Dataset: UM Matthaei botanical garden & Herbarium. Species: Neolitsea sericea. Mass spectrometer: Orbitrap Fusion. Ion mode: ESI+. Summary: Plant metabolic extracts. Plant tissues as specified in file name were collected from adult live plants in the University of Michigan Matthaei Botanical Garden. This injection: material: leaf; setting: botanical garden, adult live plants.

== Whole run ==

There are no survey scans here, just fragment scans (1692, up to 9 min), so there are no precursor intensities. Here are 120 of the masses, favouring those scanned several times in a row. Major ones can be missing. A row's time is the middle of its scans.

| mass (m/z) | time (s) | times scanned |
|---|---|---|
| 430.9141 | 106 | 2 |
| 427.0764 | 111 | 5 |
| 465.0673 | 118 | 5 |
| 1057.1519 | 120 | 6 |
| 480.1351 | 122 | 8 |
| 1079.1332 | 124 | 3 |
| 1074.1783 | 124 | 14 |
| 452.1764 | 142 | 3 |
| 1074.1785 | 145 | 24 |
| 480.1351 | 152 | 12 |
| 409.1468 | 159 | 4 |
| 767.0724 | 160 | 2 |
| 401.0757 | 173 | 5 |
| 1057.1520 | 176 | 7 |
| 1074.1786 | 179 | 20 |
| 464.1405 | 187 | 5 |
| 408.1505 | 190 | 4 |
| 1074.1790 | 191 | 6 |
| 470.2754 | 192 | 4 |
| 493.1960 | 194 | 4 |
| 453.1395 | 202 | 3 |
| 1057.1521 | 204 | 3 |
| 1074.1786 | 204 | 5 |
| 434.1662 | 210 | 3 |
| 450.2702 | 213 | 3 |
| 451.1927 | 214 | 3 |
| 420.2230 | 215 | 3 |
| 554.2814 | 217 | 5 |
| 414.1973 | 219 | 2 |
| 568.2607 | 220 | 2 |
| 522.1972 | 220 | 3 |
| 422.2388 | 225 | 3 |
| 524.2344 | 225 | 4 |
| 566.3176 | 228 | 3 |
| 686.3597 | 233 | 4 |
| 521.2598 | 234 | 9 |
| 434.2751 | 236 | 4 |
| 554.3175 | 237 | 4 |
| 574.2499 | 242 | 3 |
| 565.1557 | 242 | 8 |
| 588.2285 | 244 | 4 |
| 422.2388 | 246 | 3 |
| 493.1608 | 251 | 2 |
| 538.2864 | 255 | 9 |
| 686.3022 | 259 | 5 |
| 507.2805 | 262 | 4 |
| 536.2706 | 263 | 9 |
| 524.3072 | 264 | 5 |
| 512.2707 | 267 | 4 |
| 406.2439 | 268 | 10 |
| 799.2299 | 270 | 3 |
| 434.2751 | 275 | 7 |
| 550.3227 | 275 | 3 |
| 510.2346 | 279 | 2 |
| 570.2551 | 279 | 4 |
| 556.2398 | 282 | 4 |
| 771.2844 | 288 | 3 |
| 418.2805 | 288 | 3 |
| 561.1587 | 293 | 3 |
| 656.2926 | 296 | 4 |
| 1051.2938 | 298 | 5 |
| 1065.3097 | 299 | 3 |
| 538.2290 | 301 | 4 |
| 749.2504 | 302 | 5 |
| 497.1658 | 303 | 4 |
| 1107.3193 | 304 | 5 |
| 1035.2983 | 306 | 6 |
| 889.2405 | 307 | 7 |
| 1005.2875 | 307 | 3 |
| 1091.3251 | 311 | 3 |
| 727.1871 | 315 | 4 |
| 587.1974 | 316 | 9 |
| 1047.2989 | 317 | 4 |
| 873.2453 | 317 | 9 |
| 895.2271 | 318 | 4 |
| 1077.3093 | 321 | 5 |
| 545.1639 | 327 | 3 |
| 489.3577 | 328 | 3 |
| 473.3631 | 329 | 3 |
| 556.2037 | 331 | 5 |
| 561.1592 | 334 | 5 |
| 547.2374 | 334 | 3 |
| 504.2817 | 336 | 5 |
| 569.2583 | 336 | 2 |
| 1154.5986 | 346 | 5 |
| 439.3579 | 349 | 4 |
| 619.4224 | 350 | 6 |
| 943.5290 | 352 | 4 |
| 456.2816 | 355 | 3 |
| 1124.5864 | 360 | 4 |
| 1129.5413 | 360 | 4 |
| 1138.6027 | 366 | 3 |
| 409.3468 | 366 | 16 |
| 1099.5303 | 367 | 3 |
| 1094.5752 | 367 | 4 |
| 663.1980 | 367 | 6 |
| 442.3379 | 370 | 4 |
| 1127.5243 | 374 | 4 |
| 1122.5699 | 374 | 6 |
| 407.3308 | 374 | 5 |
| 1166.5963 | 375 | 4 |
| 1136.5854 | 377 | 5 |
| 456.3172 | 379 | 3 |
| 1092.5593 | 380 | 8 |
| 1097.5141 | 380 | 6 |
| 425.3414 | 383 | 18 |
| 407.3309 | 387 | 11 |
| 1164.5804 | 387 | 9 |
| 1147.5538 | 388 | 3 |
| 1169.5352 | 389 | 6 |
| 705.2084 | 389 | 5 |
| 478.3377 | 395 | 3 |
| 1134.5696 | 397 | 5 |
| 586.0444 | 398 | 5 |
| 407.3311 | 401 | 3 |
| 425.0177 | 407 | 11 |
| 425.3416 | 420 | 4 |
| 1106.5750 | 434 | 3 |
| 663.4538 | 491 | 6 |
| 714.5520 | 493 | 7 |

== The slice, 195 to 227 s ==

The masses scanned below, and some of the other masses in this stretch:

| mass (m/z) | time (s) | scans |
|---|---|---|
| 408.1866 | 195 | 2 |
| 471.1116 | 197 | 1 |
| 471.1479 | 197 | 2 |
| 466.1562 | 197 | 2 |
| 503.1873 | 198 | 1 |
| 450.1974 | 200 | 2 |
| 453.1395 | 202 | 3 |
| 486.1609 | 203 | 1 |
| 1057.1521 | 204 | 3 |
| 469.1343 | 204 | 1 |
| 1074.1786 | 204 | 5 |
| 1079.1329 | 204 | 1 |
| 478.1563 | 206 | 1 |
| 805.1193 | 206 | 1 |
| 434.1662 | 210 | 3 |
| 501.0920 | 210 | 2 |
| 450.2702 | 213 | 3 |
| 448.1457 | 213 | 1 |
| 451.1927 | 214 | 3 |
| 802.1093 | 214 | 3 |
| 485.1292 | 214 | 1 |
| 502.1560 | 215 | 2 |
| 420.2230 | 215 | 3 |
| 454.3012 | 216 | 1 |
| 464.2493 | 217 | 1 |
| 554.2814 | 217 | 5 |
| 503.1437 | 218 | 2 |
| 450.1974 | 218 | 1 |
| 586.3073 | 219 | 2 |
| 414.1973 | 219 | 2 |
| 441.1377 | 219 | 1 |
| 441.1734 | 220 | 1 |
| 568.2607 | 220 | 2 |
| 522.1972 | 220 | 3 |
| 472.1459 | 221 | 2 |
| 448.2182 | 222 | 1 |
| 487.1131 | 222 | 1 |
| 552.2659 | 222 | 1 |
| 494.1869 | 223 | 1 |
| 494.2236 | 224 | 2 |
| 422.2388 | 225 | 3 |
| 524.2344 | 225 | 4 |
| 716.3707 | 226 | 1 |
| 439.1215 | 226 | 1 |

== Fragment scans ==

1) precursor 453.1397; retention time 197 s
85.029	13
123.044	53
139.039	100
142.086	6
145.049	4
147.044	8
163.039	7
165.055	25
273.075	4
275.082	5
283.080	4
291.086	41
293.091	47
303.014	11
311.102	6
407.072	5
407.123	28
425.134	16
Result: Tentatively Catechin 6-C-glucoside, OCC1OC(c2c(O)cc3c(c2O)CC(O)C(c2ccc(O)c(O)c2)O3)C(O)C(O)C1O or a related isomer (C21H24O11, [M+H]+). Class: Flavonoids. A better scan would help confirm this.
Candidates for C21H24O11 [M+H]+, with the chance of each:
  Catechin 6-C-glucoside, OCC1OC(c2c(O)cc3c(c2O)CC(O)C(c2ccc(O)c(O)c2)O3)C(O)C(O)C1O (0.21)
  epicatechin 8-C-beta-D-glucopyranoside, OCC1OC(c2c(O)cc(O)c3c2OC(c2ccc(O)c(O)c2)C(O)C3)C(O)C(O)C1O (0.04)
  other (0.75)
Peak assignments:
  85.029: C4H5O2+
  123.044: C7H7O2+
  139.039: C7H7O3+
  145.049: C6H9O4+
  147.044: C9H7O2+
  163.039: C9H7O3+
  165.055: C9H9O3+
  273.075: C15H13O5+
  291.086: C15H15O6+

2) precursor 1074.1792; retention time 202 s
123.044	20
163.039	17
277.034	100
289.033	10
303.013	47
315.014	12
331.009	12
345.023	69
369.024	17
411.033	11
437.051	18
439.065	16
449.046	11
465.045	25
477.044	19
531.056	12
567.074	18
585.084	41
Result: Tentatively O=C1OCC(O)C(C2OC(=O)c3cc(O)c(O)c(O)c3-c3c(O)c(O)c(O)c4c3C(=O)OC2C4c2c(O)cc(O)c3c2OC(c2ccc(O)c(O)c2)C(O)C3)OC(=O)c2cc(O)c(O)c(O)c2-c2c1cc(O)c(O)c2O or a related isomer (C49H36O27, [M+NH4]+). Class: Tannins.
Candidates for C49H36O27 [M+NH4]+, with the chance of each:
  O=C1OCC(O)C(C2OC(=O)c3cc(O)c(O)c(O)c3-c3c(O)c(O)c(O)c4c3C(=O)OC2C4c2c(O)cc(O)c3c2OC(c2ccc(O)c(O)c2)C(O)C3)OC(=O)c2cc(O)c(O)c(O)c2-c2c1cc(O)c(O)c2O (0.19)
  O=C1OCC(O)C(C2OC(=O)c3cc(O)c(O)c(O)c3-c3c(O)c(O)c(O)c4c3C(=O)OC2C4c2c(O)cc3c(c2O)CC(O)C(c2ccc(O)c(O)c2)O3)OC(=O)c2cc(O)c(O)c(O)c2-c2c1cc(O)c(O)c2O (0.03)
  other (0.78)
Peak assignments:
  123.044: C7H7O2+
  163.039: C9H7O3+
  277.034: C13H9O7+
  437.051: C22H13O10+
  465.045: C23H13O11+

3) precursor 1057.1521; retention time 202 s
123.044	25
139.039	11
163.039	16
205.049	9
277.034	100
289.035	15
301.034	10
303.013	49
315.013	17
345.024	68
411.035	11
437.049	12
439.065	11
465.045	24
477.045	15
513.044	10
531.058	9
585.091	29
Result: Comes out with scan 2, and together they fit one molecule, C49H36O27, as [M+NH4]+ there and [M+H]+ here. Tentatively O=C1OCC(O)C(C2OC(=O)c3cc(O)c(O)c(O)c3-c3c(O)c(O)c(O)c4c3C(=O)OC2C4c2c(O)cc(O)c3c2OC(c2ccc(O)c(O)c2)C(O)C3)OC(=O)c2cc(O)c(O)c(O)c2-c2c1cc(O)c(O)c2O or a related isomer (C49H36O27, [M+H]+). Class: Tannins.
Candidates for C49H36O27 [M+H]+, with the chance of each:
  O=C1OCC(O)C(C2OC(=O)c3cc(O)c(O)c(O)c3-c3c(O)c(O)c(O)c4c3C(=O)OC2C4c2c(O)cc(O)c3c2OC(c2ccc(O)c(O)c2)C(O)C3)OC(=O)c2cc(O)c(O)c(O)c2-c2c1cc(O)c(O)c2O (0.15)
  O=C1OCC(O)C(C2OC(=O)c3cc(O)c(O)c(O)c3-c3c(O)c(O)c(O)c4c3C(=O)OC2C4c2c(O)cc3c(c2O)CC(O)C(c2ccc(O)c(O)c2)O3)OC(=O)c2cc(O)c(O)c(O)c2-c2c1cc(O)c(O)c2O (0.06)
  other (0.79)
Peak assignments:
  123.044: C7H7O2+
  139.039: C7H7O3+
  163.039: C9H7O3+
  205.049: C11H9O4+
  277.034: C13H9O7+
  289.035: C14H9O7+
  301.034: C15H9O7+
  345.024: C16H9O9+
  411.035: C20H11O10+
  439.065: C22H15O10+
  465.045: C23H13O11+
  477.045: C24H13O11+

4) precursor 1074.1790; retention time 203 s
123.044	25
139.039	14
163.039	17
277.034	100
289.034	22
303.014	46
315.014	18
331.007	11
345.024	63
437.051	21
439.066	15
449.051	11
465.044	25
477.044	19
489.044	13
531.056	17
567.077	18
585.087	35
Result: Ion formula probably C49H40NO27+. Class: Tannins.
Peak assignments:
  123.044: C7H7O2+
  139.039: C7H7O3+
  163.039: C9H7O3+
  277.034: C13H9O7+
  289.034: C14H9O7+
  345.024: C16H9O9+
  437.051: C22H13O10+
  439.066: C22H15O10+
  449.051: C23H13O10+

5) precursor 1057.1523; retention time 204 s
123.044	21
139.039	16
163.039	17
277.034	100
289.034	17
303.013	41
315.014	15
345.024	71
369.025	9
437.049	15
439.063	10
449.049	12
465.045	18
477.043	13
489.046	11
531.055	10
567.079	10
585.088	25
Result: Appears at about the same time as scan 2, and together they fit one molecule, C49H36O27, as [M+NH4]+ there and [M+H]+ here. Tentatively O=C1OCC(O)C(C2OC(=O)c3cc(O)c(O)c(O)c3-c3c(O)c(O)c(O)c4c3C(=O)OC2C4c2c(O)cc(O)c3c2OC(c2ccc(O)c(O)c2)C(O)C3)OC(=O)c2cc(O)c(O)c(O)c2-c2c1cc(O)c(O)c2O or a related isomer (C49H36O27, [M+H]+). Class: Tannins.
Candidates for C49H36O27 [M+H]+, with the chance of each:
  O=C1OCC(O)C(C2OC(=O)c3cc(O)c(O)c(O)c3-c3c(O)c(O)c(O)c4c3C(=O)OC2C4c2c(O)cc(O)c3c2OC(c2ccc(O)c(O)c2)C(O)C3)OC(=O)c2cc(O)c(O)c(O)c2-c2c1cc(O)c(O)c2O (0.15)
  O=C1OCC(O)C(C2OC(=O)c3cc(O)c(O)c(O)c3-c3c(O)c(O)c(O)c4c3C(=O)OC2C4c2c(O)cc3c(c2O)CC(O)C(c2ccc(O)c(O)c2)O3)OC(=O)c2cc(O)c(O)c(O)c2-c2c1cc(O)c(O)c2O (0.06)
  other (0.79)
Peak assignments:
  123.044: C7H7O2+
  139.039: C7H7O3+
  163.039: C9H7O3+
  277.034: C13H9O7+
  289.034: C14H9O7+
  345.024: C16H9O9+
  465.045: C23H13O11+
  489.046: C25H13O11+
  585.088: C27H21O15+

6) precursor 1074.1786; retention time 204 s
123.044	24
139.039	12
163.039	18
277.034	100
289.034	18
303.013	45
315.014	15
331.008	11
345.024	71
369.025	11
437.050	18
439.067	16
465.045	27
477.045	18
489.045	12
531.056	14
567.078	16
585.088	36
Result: Tentatively O=C1OCC(O)C(C2OC(=O)c3cc(O)c(O)c(O)c3-c3c(O)c(O)c(O)c4c3C(=O)OC2C4c2c(O)cc(O)c3c2OC(c2ccc(O)c(O)c2)C(O)C3)OC(=O)c2cc(O)c(O)c(O)c2-c2c1cc(O)c(O)c2O or a related isomer (C49H36O27, [M+NH4]+). Class: Tannins.
Candidates for C49H36O27 [M+NH4]+, with the chance of each:
  O=C1OCC(O)C(C2OC(=O)c3cc(O)c(O)c(O)c3-c3c(O)c(O)c(O)c4c3C(=O)OC2C4c2c(O)cc(O)c3c2OC(c2ccc(O)c(O)c2)C(O)C3)OC(=O)c2cc(O)c(O)c(O)c2-c2c1cc(O)c(O)c2O (0.19)
  O=C1OCC(O)C(C2OC(=O)c3cc(O)c(O)c(O)c3-c3c(O)c(O)c(O)c4c3C(=O)OC2C4c2c(O)cc3c(c2O)CC(O)C(c2ccc(O)c(O)c2)O3)OC(=O)c2cc(O)c(O)c(O)c2-c2c1cc(O)c(O)c2O (0.03)
  other (0.78)
Peak assignments:
  123.044: C7H7O2+
  139.039: C7H7O3+
  163.039: C9H7O3+
  277.034: C13H9O7+
  289.034: C14H9O7+
  345.024: C16H9O9+
  437.050: C22H13O10+
  439.067: C22H15O10+
  465.045: C23H13O11+
  477.045: C24H13O11+

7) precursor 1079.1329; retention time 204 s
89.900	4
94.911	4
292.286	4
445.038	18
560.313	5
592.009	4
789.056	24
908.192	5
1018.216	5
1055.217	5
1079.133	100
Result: Comes out with scan 2, and together they fit one molecule, C49H36O27, as [M+NH4]+ there and [M+Na]+ here. Tentatively O=C1OCC(O)C(C2OC(=O)c3cc(O)c(O)c(O)c3-c3c(O)c(O)c(O)c4c3C(=O)OC2C4c2c(O)cc(O)c3c2OC(c2ccc(O)c(O)c2)C(O)C3)OC(=O)c2cc(O)c(O)c(O)c2-c2c1cc(O)c(O)c2O or a related isomer (C49H36O27, [M+Na]+). Another ion of the same compound would help confirm this.
Peak assignments:
  445.038: C18H14NaO12+
  1079.133: C49H36NaO27+ (precursor)

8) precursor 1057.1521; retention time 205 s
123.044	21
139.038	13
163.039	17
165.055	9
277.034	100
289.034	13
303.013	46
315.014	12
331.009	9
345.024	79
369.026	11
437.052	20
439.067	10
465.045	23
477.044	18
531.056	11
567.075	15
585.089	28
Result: Comes out with scan 2, and together they fit one molecule, C49H36O27, as [M+NH4]+ there and [M+H]+ here. Tentatively O=C1OCC(O)C(C2OC(=O)c3cc(O)c(O)c(O)c3-c3c(O)c(O)c(O)c4c3C(=O)OC2C4c2c(O)cc(O)c3c2OC(c2ccc(O)c(O)c2)C(O)C3)OC(=O)c2cc(O)c(O)c(O)c2-c2c1cc(O)c(O)c2O or a related isomer (C49H36O27, [M+H]+). Class: Tannins.
Candidates for C49H36O27 [M+H]+, with the chance of each:
  O=C1OCC(O)C(C2OC(=O)c3cc(O)c(O)c(O)c3-c3c(O)c(O)c(O)c4c3C(=O)OC2C4c2c(O)cc(O)c3c2OC(c2ccc(O)c(O)c2)C(O)C3)OC(=O)c2cc(O)c(O)c(O)c2-c2c1cc(O)c(O)c2O (0.15)
  O=C1OCC(O)C(C2OC(=O)c3cc(O)c(O)c(O)c3-c3c(O)c(O)c(O)c4c3C(=O)OC2C4c2c(O)cc3c(c2O)CC(O)C(c2ccc(O)c(O)c2)O3)OC(=O)c2cc(O)c(O)c(O)c2-c2c1cc(O)c(O)c2O (0.06)
  other (0.79)
Peak assignments:
  123.044: C7H7O2+
  139.038: C7H7O3+
  163.039: C9H7O3+
  165.055: C9H9O3+
  277.034: C13H9O7+
  289.034: C14H9O7+
  345.024: C16H9O9+
  437.052: C22H13O10+
  439.067: C22H15O10+
  465.045: C23H13O11+
  477.044: C24H13O11+
  585.089: C27H21O15+

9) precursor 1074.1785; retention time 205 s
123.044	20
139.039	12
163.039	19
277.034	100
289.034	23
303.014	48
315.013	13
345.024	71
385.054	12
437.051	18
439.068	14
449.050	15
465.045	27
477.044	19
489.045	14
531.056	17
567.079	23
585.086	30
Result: Tentatively O=C1OCC(O)C(C2OC(=O)c3cc(O)c(O)c(O)c3-c3c(O)c(O)c(O)c4c3C(=O)OC2C4c2c(O)cc(O)c3c2OC(c2ccc(O)c(O)c2)C(O)C3)OC(=O)c2cc(O)c(O)c(O)c2-c2c1cc(O)c(O)c2O or a related isomer (C49H36O27, [M+NH4]+). Class: Tannins.
Candidates for C49H36O27 [M+NH4]+, with the chance of each:
  O=C1OCC(O)C(C2OC(=O)c3cc(O)c(O)c(O)c3-c3c(O)c(O)c(O)c4c3C(=O)OC2C4c2c(O)cc(O)c3c2OC(c2ccc(O)c(O)c2)C(O)C3)OC(=O)c2cc(O)c(O)c(O)c2-c2c1cc(O)c(O)c2O (0.19)
  O=C1OCC(O)C(C2OC(=O)c3cc(O)c(O)c(O)c3-c3c(O)c(O)c(O)c4c3C(=O)OC2C4c2c(O)cc3c(c2O)CC(O)C(c2ccc(O)c(O)c2)O3)OC(=O)c2cc(O)c(O)c(O)c2-c2c1cc(O)c(O)c2O (0.03)
  other (0.78)
Peak assignments:
  123.044: C7H7O2+
  139.039: C7H7O3+
  163.039: C9H7O3+
  277.034: C13H9O7+
  289.034: C14H9O7+
  345.024: C16H9O9+
  437.051: C22H13O10+
  439.068: C25H13NO7+•
  465.045: C23H13O11+

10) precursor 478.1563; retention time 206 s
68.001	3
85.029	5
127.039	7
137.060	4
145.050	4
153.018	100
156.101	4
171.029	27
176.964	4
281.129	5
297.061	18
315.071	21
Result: Ion C19H28NO13+, likely [M+NH4]+ of C19H24O13; structure open.
Candidates for C19H24O13 [M+NH4]+, with the chance of each:
  O=C(OCC1OC(OC2C=CC(O)C(O)C2O)C(O)C(O)C1O)c1cc(O)c(O)c(O)c1 (in silico) (0.05)
  CC(OC1OC(COC(=O)c2cc(O)c(O)c(O)c2)C(O)C(O)C1O)C1(O)CCOC1=O (0.03)
  O=C(OCC1OC(OC2C(O)C=CC(O)C2O)C(O)C(O)C1O)c1cc(O)c(O)c(O)c1 (in silico) (0.03)
  other (0.89)
Peak assignments:
  85.029: C4H5O2+
  127.039: C6H7O3+
  137.060: C8H9O2+
  145.050: C6H9O4+
  153.018: C7H5O4+
  156.101: C8H14NO2+
  171.029: C7H7O5+
  297.061: C13H13O8+
  315.071: C13H15O9+

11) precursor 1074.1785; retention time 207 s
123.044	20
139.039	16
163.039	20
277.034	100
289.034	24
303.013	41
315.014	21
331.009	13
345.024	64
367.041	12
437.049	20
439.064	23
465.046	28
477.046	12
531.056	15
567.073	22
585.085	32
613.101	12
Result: Ion formula probably C49H40NO27+. Class: Tannins.
Peak assignments:
  123.044: C7H7O2+
  139.039: C7H7O3+
  163.039: C9H7O3+
  277.034: C13H9O7+
  289.034: C14H9O7+
  345.024: C16H9O9+
  437.049: C22H13O10+
  465.046: C23H13O11+
  477.046: C24H13O11+
  613.101: C35H19NO10+•

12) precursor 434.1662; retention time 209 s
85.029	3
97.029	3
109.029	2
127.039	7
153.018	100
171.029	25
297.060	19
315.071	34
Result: Ion C18H28NO11+, likely [M+NH4]+ of C18H24O11; structure open.
Peak assignments:
  127.039: C6H7O3+
  153.018: C7H5O4+
  171.029: C7H7O5+
  315.071: C13H15O9+

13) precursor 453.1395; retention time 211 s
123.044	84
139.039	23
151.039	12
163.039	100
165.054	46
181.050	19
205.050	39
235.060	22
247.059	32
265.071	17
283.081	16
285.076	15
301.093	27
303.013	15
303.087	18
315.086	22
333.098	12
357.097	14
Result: Tentatively Catechin 6-C-glucoside, OCC1OC(c2c(O)cc3c(c2O)CC(O)C(c2ccc(O)c(O)c2)O3)C(O)C(O)C1O or a related isomer (C21H24O11, [M+H]+). Class: Flavonoids.
Candidates for C21H24O11 [M+H]+, with the chance of each:
  Catechin 6-C-glucoside, OCC1OC(c2c(O)cc3c(c2O)CC(O)C(c2ccc(O)c(O)c2)O3)C(O)C(O)C1O (0.21)
  epicatechin 8-C-beta-D-glucopyranoside, OCC1OC(c2c(O)cc(O)c3c2OC(c2ccc(O)c(O)c2)C(O)C3)C(O)C(O)C1O (0.05)
  other (0.74)
Peak assignments:
  123.044: C7H7O2+
  139.039: C7H7O3+
  151.039: C8H7O3+
  163.039: C9H7O3+
  165.054: C9H9O3+
  181.050: C9H9O4+
  205.050: C11H9O4+
  235.060: C12H11O5+
  247.059: C13H11O5+
  265.071: C13H13O6+
  283.081: C13H15O7+
  285.076: C16H13O5+
  301.093: C13H17O8+
  303.087: C16H15O6+
  315.086: C17H15O6+
  333.098: C17H17O7+
  357.097: C19H17O7+

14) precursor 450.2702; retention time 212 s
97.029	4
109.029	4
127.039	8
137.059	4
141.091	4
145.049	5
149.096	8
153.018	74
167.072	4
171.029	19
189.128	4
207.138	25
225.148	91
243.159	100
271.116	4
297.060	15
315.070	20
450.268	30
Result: Ion formula probably C21H40NO9+.
Peak assignments:
  97.029: C5H5O2+
  127.039: C6H7O3+
  137.059: C8H9O2+
  141.091: C8H13O2+
  145.049: C6H9O4+
  149.096: C10H13O+
  153.018: C7H5O4+
  171.029: C7H7O5+
  189.128: C13H17O+
  207.138: C13H19O2+
  225.148: C13H21O3+
  243.159: C13H23O4+
  450.268: C21H40NO9+ (precursor)

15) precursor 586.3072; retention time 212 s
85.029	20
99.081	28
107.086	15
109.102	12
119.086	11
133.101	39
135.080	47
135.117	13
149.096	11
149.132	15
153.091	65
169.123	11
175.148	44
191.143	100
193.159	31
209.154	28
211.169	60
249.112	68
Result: Ion C25H48NO14+, likely [M+NH4]+ of C25H44O14; structure open.
Peak assignments:
  85.029: C4H5O2+
  99.081: C6H11O+
  107.086: C8H11+
  109.102: C8H13+
  119.086: C9H11+
  133.101: C10H13+
  135.080: C9H11O+
  135.117: C10H15+
  149.096: C10H13O+
  149.132: C11H17+
  153.091: C9H13O2+
  169.123: C10H17O2+
  175.148: C13H19+
  191.143: C13H19O+
  193.159: C13H21O+
  209.154: C13H21O2+
  211.169: C13H23O2+
  249.112: C14H17O4+

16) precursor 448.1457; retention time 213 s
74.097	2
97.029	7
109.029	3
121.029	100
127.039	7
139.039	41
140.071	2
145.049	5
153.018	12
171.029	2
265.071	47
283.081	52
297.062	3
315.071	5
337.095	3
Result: Ion formula probably C18H26NO12+.
Peak assignments:
  97.029: C5H5O2+
  121.029: C7H5O2+
  127.039: C6H7O3+
  139.039: C7H7O3+
  145.049: C6H9O4+
  153.018: C7H5O4+
  265.071: C13H13O6+
  283.081: C13H15O7+
  315.071: C13H15O9+

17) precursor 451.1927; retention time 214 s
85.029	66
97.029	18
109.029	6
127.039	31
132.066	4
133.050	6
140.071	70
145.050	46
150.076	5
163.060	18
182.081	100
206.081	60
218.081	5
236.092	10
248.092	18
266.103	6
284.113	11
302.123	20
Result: Ion C18H31N2O11+, likely [M+NH4]+ of C18H27NO11; structure open.
Peak assignments:
  85.029: C4H5O2+
  97.029: C5H5O2+
  109.029: C6H5O2+
  127.039: C6H7O3+
  133.050: C5H9O4+
  140.071: C7H10NO2+
  145.050: C6H9O4+
  150.076: C5H12NO4+
  163.060: C6H11O5+
  182.081: C9H12NO3+
  206.081: C11H12NO3+
  218.081: C12H12NO3+
  236.092: C12H14NO4+
  248.092: C13H14NO4+
  284.113: C13H18NO6+
  302.123: C13H20NO7+

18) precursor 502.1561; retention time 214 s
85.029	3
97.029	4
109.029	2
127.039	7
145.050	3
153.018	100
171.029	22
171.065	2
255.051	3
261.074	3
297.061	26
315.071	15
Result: Ion C21H28NO13+, likely [M+NH4]+ of C21H24O13; structure open. Class: Organooxygen compounds.
Candidates for C21H24O13 [M+NH4]+, with the chance of each:
  COc1cc(OC2OC(COC(=O)c3cc(O)c(O)c(O)c3)C(O)C(O)C2O)cc(O)c1OC (0.08)
  COc1cc(OC2OC(COC(=O)c3cc(O)c(O)c(O)c3)C(O)C(O)C2O)cc(OC)c1O (0.03)
  other (0.89)
Peak assignments:
  97.029: C5H5O2+
  127.039: C6H7O3+
  153.018: C7H5O4+
  171.029: C7H7O5+
  297.061: C13H13O8+
  315.071: C13H15O9+

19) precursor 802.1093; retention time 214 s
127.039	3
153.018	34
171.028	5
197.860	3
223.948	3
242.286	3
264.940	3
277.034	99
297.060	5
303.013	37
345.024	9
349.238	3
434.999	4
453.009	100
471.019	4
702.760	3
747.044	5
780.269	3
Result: Tentatively O=C(OC1C(O)OC(CO)C(O)C1OC(=O)c1cc(O)c(O)c(O)c1Oc1cc2c(=O)oc3c(O)c(O)cc4c(=O)oc(c1O)c2c34)c1cc(O)c(O)c(O)c1 or a related isomer (C34H24O22, [M+NH4]+).
Peak assignments:
  153.018: C7H5O4+
  171.028: C7H7O5+
  277.034: C13H9O7+
  297.060: C13H13O8+
  345.024: C16H9O9+
  471.019: C21H11O13+

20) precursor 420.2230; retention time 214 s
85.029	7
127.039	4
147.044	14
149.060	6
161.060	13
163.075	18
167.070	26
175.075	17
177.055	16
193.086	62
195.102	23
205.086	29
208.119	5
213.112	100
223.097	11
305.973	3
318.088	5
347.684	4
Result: Ion formula probably C19H34NO9+.
Peak assignments:
  85.029: C4H5O2+
  147.044: C9H7O2+
  149.060: C9H9O2+
  161.060: C10H9O2+
  163.075: C10H11O2+
  167.070: C9H11O3+
  175.075: C11H11O2+
  177.055: C10H9O3+
  193.086: C11H13O3+
  195.102: C11H15O3+
  205.086: C12H13O3+
  208.119: C8H18NO5+
  213.112: C11H17O4+
  223.097: C12H15O4+

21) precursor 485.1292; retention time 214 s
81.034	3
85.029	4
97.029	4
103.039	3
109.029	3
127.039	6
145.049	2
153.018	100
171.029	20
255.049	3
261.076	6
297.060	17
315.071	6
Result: Appears at about the same time as scan 18, and the two masses fit one molecule, C21H24O13, as [M+NH4]+ there and [M+H]+ here. Tentatively COc1cc(O)cc(OC)c1OC1OC(COC(=O)c2cc(O)c(O)c(O)c2)C(O)C(O)C1O or a related isomer (C21H24O13, [M+H]+). Class: Organooxygen compounds.
Peak assignments:
  97.029: C5H5O2+
  127.039: C6H7O3+
  153.018: C7H5O4+
  171.029: C7H7O5+
  261.076: C14H13O5+
  297.060: C13H13O8+
  315.071: C13H15O9+

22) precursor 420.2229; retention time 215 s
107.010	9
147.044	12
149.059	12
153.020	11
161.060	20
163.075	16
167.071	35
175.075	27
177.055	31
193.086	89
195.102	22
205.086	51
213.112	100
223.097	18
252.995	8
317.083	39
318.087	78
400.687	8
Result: Ion formula probably C19H34NO9+.
Peak assignments:
  147.044: C9H7O2+
  149.059: C9H9O2+
  161.060: C10H9O2+
  163.075: C10H11O2+
  167.071: C9H11O3+
  175.075: C11H11O2+
  177.055: C10H9O3+
  193.086: C11H13O3+
  195.102: C11H15O3+
  205.086: C12H13O3+
  213.112: C11H17O4+
  223.097: C12H15O4+

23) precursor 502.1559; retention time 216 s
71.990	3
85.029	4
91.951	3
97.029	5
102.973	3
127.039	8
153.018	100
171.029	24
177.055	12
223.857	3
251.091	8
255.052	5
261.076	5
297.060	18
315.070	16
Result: Elutes with scan 21, and together they fit one molecule, C21H24O13, as [M+H]+ there and [M+NH4]+ here. So this ion is probably C21H28NO13+.
Candidates for C21H24O13 [M+NH4]+, with the chance of each:
  COc1cc(OC2OC(COC(=O)c3cc(O)c(O)c(O)c3)C(O)C(O)C2O)cc(O)c1OC (0.08)
  COc1cc(OC2OC(COC(=O)c3cc(O)c(O)c(O)c3)C(O)C(O)C2O)cc(OC)c1O (0.03)
  other (0.89)
Peak assignments:
  85.029: C4H5O2+
  97.029: C5H5O2+
  127.039: C6H7O3+
  153.018: C7H5O4+
  171.029: C7H7O5+
  177.055: C10H9O3+
  251.091: C13H15O5+
  261.076: C14H13O5+
  297.060: C13H13O8+
  315.070: C13H15O9+

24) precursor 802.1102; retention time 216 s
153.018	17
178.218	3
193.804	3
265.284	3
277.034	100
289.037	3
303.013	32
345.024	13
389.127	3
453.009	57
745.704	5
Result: Tentatively O=C(OC1C(O)OC(CO)C(O)C1OC(=O)c1cc(O)c(O)c(O)c1Oc1cc2c(=O)oc3c(O)c(O)cc4c(=O)oc(c1O)c2c34)c1cc(O)c(O)c(O)c1 or a related isomer (C34H24O22, [M+NH4]+).
Peak assignments:
  153.018: C7H5O4+
  277.034: C13H9O7+
  345.024: C16H9O9+

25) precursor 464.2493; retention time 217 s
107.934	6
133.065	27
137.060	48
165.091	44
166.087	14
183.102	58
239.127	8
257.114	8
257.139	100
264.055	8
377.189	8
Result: Ion C21H38NO10+, likely [M+NH4]+ of C21H34O10; structure open.
Peak assignments:
  133.065: C9H9O+
  137.060: C8H9O2+
  165.091: C10H13O2+
  166.087: C9H12NO2+
  183.102: C10H15O3+
  239.127: C13H19O4+
  257.139: C13H21O5+

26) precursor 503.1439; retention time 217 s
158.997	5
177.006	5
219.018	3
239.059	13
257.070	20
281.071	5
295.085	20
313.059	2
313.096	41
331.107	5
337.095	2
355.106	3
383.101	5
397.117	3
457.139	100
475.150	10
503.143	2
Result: Candidate ion formulas, none certain: C19H27N4O10S+ 0.11. Mass differences fit CH2O2 to 457.139.

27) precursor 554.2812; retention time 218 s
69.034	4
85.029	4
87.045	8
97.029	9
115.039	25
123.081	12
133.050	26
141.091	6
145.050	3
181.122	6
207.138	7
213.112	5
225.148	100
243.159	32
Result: Ion C24H44NO13+, likely [M+NH4]+ of C24H40O13; structure open.
Peak assignments:
  85.029: C4H5O2+
  87.045: C4H7O2+
  97.029: C5H5O2+
  115.039: C5H7O3+
  123.081: C8H11O+
  133.050: C5H9O4+
  141.091: C8H13O2+
  181.122: C11H17O2+
  207.138: C13H19O2+
  213.112: C11H17O4+
  225.148: C13H21O3+
  243.159: C13H23O4+

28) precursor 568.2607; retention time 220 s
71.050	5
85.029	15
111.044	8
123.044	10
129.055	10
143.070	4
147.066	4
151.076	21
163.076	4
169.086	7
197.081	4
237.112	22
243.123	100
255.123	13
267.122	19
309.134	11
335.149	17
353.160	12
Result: Ion C24H42NO14+, likely [M+NH4]+ of C24H38O14; structure open.
Peak assignments:
  71.050: C4H7O+
  85.029: C4H5O2+
  111.044: C6H7O2+
  123.044: C7H7O2+
  129.055: C6H9O3+
  147.066: C6H11O4+
  151.076: C9H11O2+
  163.076: C10H11O2+
  169.086: C9H13O3+
  197.081: C10H13O4+
  237.112: C13H17O4+
  243.123: C12H19O5+
  255.123: C13H19O5+
  267.122: C14H19O5+
  309.134: C16H21O6+

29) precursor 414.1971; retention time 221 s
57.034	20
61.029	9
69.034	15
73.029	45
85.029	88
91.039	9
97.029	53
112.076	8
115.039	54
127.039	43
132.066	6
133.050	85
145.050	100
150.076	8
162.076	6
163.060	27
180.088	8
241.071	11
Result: Ion C16H32NO11+, likely [M+NH4]+ of C16H28O11; structure open. Class: Fatty Acyls.
Candidates for C16H28O11 [M+NH4]+, with the chance of each:
  CC(C)CC(=O)OC1OC(COC2OCC(O)C(O)C2O)C(O)C(O)C1O (in silico) (0.13)
  CCC(C)C(=O)OC1OC(COC2OCC(O)C(O)C2O)C(O)C(O)C1O (0.06)
  other (0.81)
Peak assignments:
  57.034: C3H5O+
  61.029: C2H5O2+
  69.034: C4H5O+
  73.029: C3H5O2+
  85.029: C4H5O2+
  91.039: C3H7O3+
  97.029: C5H5O2+
  115.039: C5H7O3+
  127.039: C6H7O3+
  133.050: C5H9O4+
  145.050: C6H9O4+
  150.076: C5H12NO4+
  162.076: C6H12NO4+
  163.060: C6H11O5+

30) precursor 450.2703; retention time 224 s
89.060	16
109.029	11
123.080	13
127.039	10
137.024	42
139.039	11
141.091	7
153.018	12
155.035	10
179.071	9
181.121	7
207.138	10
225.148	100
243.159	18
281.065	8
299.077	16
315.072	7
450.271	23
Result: Ion C21H40NO9+, likely [M+NH4]+ of C21H36O9; structure open. Class: Prenol lipids. A better scan would help confirm this.
Peak assignments:
  89.060: C4H9O2+
  109.029: C6H5O2+
  123.080: C8H11O+
  127.039: C6H7O3+
  137.024: C7H5O3+
  139.039: C7H7O3+
  141.091: C8H13O2+
  153.018: C7H5O4+
  155.035: C7H7O4+
  179.071: C10H11O3+
  207.138: C13H19O2+
  225.148: C13H21O3+
  243.159: C13H23O4+
  450.271: C21H40NO9+ (precursor)

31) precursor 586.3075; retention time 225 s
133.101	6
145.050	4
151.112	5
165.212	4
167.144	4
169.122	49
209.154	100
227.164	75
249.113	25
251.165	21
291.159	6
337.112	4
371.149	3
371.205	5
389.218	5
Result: Ion C25H48NO14+, likely [M+NH4]+ of C25H44O14; structure open.
Peak assignments:
  133.101: C10H13+
  151.112: C10H15O+
  169.122: C10H17O2+
  209.154: C13H21O2+
  227.164: C13H23O3+
  249.113: C14H17O4+
  251.165: C15H23O3+
  291.159: C17H23O4+
  389.218: C19H33O8+

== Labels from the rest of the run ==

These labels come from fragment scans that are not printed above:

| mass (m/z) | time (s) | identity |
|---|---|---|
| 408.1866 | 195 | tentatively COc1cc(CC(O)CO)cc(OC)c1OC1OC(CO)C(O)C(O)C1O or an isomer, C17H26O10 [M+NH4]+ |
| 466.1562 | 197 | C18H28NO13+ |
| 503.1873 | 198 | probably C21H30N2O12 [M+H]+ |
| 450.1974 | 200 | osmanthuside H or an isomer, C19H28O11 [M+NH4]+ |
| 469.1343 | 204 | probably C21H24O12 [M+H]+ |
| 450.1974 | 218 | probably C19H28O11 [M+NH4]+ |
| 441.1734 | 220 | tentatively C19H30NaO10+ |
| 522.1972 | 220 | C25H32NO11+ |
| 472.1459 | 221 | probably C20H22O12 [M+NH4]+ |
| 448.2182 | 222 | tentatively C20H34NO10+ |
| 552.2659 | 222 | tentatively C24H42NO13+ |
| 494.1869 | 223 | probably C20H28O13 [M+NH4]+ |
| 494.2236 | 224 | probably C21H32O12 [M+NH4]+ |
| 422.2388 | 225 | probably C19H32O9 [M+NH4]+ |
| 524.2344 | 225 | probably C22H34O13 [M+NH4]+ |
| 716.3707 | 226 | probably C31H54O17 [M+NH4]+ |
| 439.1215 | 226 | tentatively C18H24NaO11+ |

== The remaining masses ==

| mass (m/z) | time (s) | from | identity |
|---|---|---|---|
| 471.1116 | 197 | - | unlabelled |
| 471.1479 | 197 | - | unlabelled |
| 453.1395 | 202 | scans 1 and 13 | tentatively Catechin 6-C-glucoside or an isomer, C21H24O11 [M+H]+ |
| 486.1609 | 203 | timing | probably [M+NH4]+ of the molecule that gives 469.1343 (C21H24O12) |
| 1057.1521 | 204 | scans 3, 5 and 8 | tentatively O=C1OCC(O)C(C2OC(=O)c3cc(O)c(O)c(O)c3-c3c(O)c(O)c(O)c4c3C(=O)OC2C4c2c(O)cc(O)c3c2OC(c2ccc(O)c(O)c2)C(O)C3)OC(=O)c2cc(O)c(O)c(O)c2-c2c1cc(O)c(O)c2O or an isomer, C49H36O27 [M+H]+ |
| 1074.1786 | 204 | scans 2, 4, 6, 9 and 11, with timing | probably [M+NH4]+ of the molecule that gives 1057.1521 (C49H36O27) |
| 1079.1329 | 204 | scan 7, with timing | probably [M+Na]+ of the molecule that gives 1057.1521 (C49H36O27) |
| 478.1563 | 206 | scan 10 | probably C19H24O13 [M+NH4]+ |
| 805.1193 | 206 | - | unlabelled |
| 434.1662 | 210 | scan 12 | probably C18H24O11 [M+NH4]+ |
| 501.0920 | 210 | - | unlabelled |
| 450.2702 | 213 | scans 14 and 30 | probably C21H36O9 [M+NH4]+ |
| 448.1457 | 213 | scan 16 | tentatively C18H26NO12+ |
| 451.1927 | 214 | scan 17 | probably C18H27NO11 [M+NH4]+ |
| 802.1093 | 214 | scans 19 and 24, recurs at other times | tentatively O=C(OC1C(O)OC(CO)C(O)C1OC(=O)c1cc(O)c(O)c(O)c1Oc1cc2c(=O)oc3c(O)c(O)cc4c(=O)oc(c1O)c2c34)c1cc(O)c(O)c(O)c1 or an isomer, C34H24O22 [M+NH4]+ (perhaps background, or a peak's tail) |
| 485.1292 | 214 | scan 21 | tentatively COc1cc(O)cc(OC)c1OC1OC(COC(=O)c2cc(O)c(O)c(O)c2)C(O)C(O)C1O or an isomer, C21H24O13 [M+H]+ |
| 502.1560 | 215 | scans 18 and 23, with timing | probably [M+NH4]+ of the molecule that gives 485.1292 (C21H24O13) |
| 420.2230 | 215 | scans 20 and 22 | tentatively C19H34NO9+ |
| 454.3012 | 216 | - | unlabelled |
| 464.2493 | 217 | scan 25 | probably C21H34O10 [M+NH4]+ |
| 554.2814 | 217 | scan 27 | probably C24H40O13 [M+NH4]+ |
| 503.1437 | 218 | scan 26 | unlabelled |
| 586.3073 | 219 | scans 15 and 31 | probably C25H44O14 [M+NH4]+ |
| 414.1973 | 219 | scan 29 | probably C16H28O11 [M+NH4]+ |
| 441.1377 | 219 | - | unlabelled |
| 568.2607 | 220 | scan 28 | probably C24H38O14 [M+NH4]+ |
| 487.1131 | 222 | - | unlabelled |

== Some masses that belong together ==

- At 204 s, 3 masses probably come from one molecule, tentatively O=C1OCC(O)C(C2OC(=O)c3cc(O)c(O)c(O)c3-c3c(O)c(O)c(O)c4c3C(=O)OC2C4c2c(O)cc(O)c3c2OC(c2ccc(O)c(O)c2)C(O)C3)OC(=O)c2cc(O)c(O)c(O)c2-c2c1cc(O)c(O)c2O or an isomer (C49H36O27): 1057.1521 [M+H]+, 1079.1329 [M+Na]+ and 1074.1786 [M+NH4]+.
- At 204 s, 2 masses probably come from one molecule, C21H24O12: 469.1343 [M+H]+ and 486.1609 [M+NH4]+.
- At 214 s, 2 masses probably come from one molecule, tentatively COc1cc(O)cc(OC)c1OC1OC(COC(=O)c2cc(O)c(O)c(O)c2)C(O)C(O)C1O or an isomer (C21H24O13): 485.1292 [M+H]+ and 502.1560 [M+NH4]+.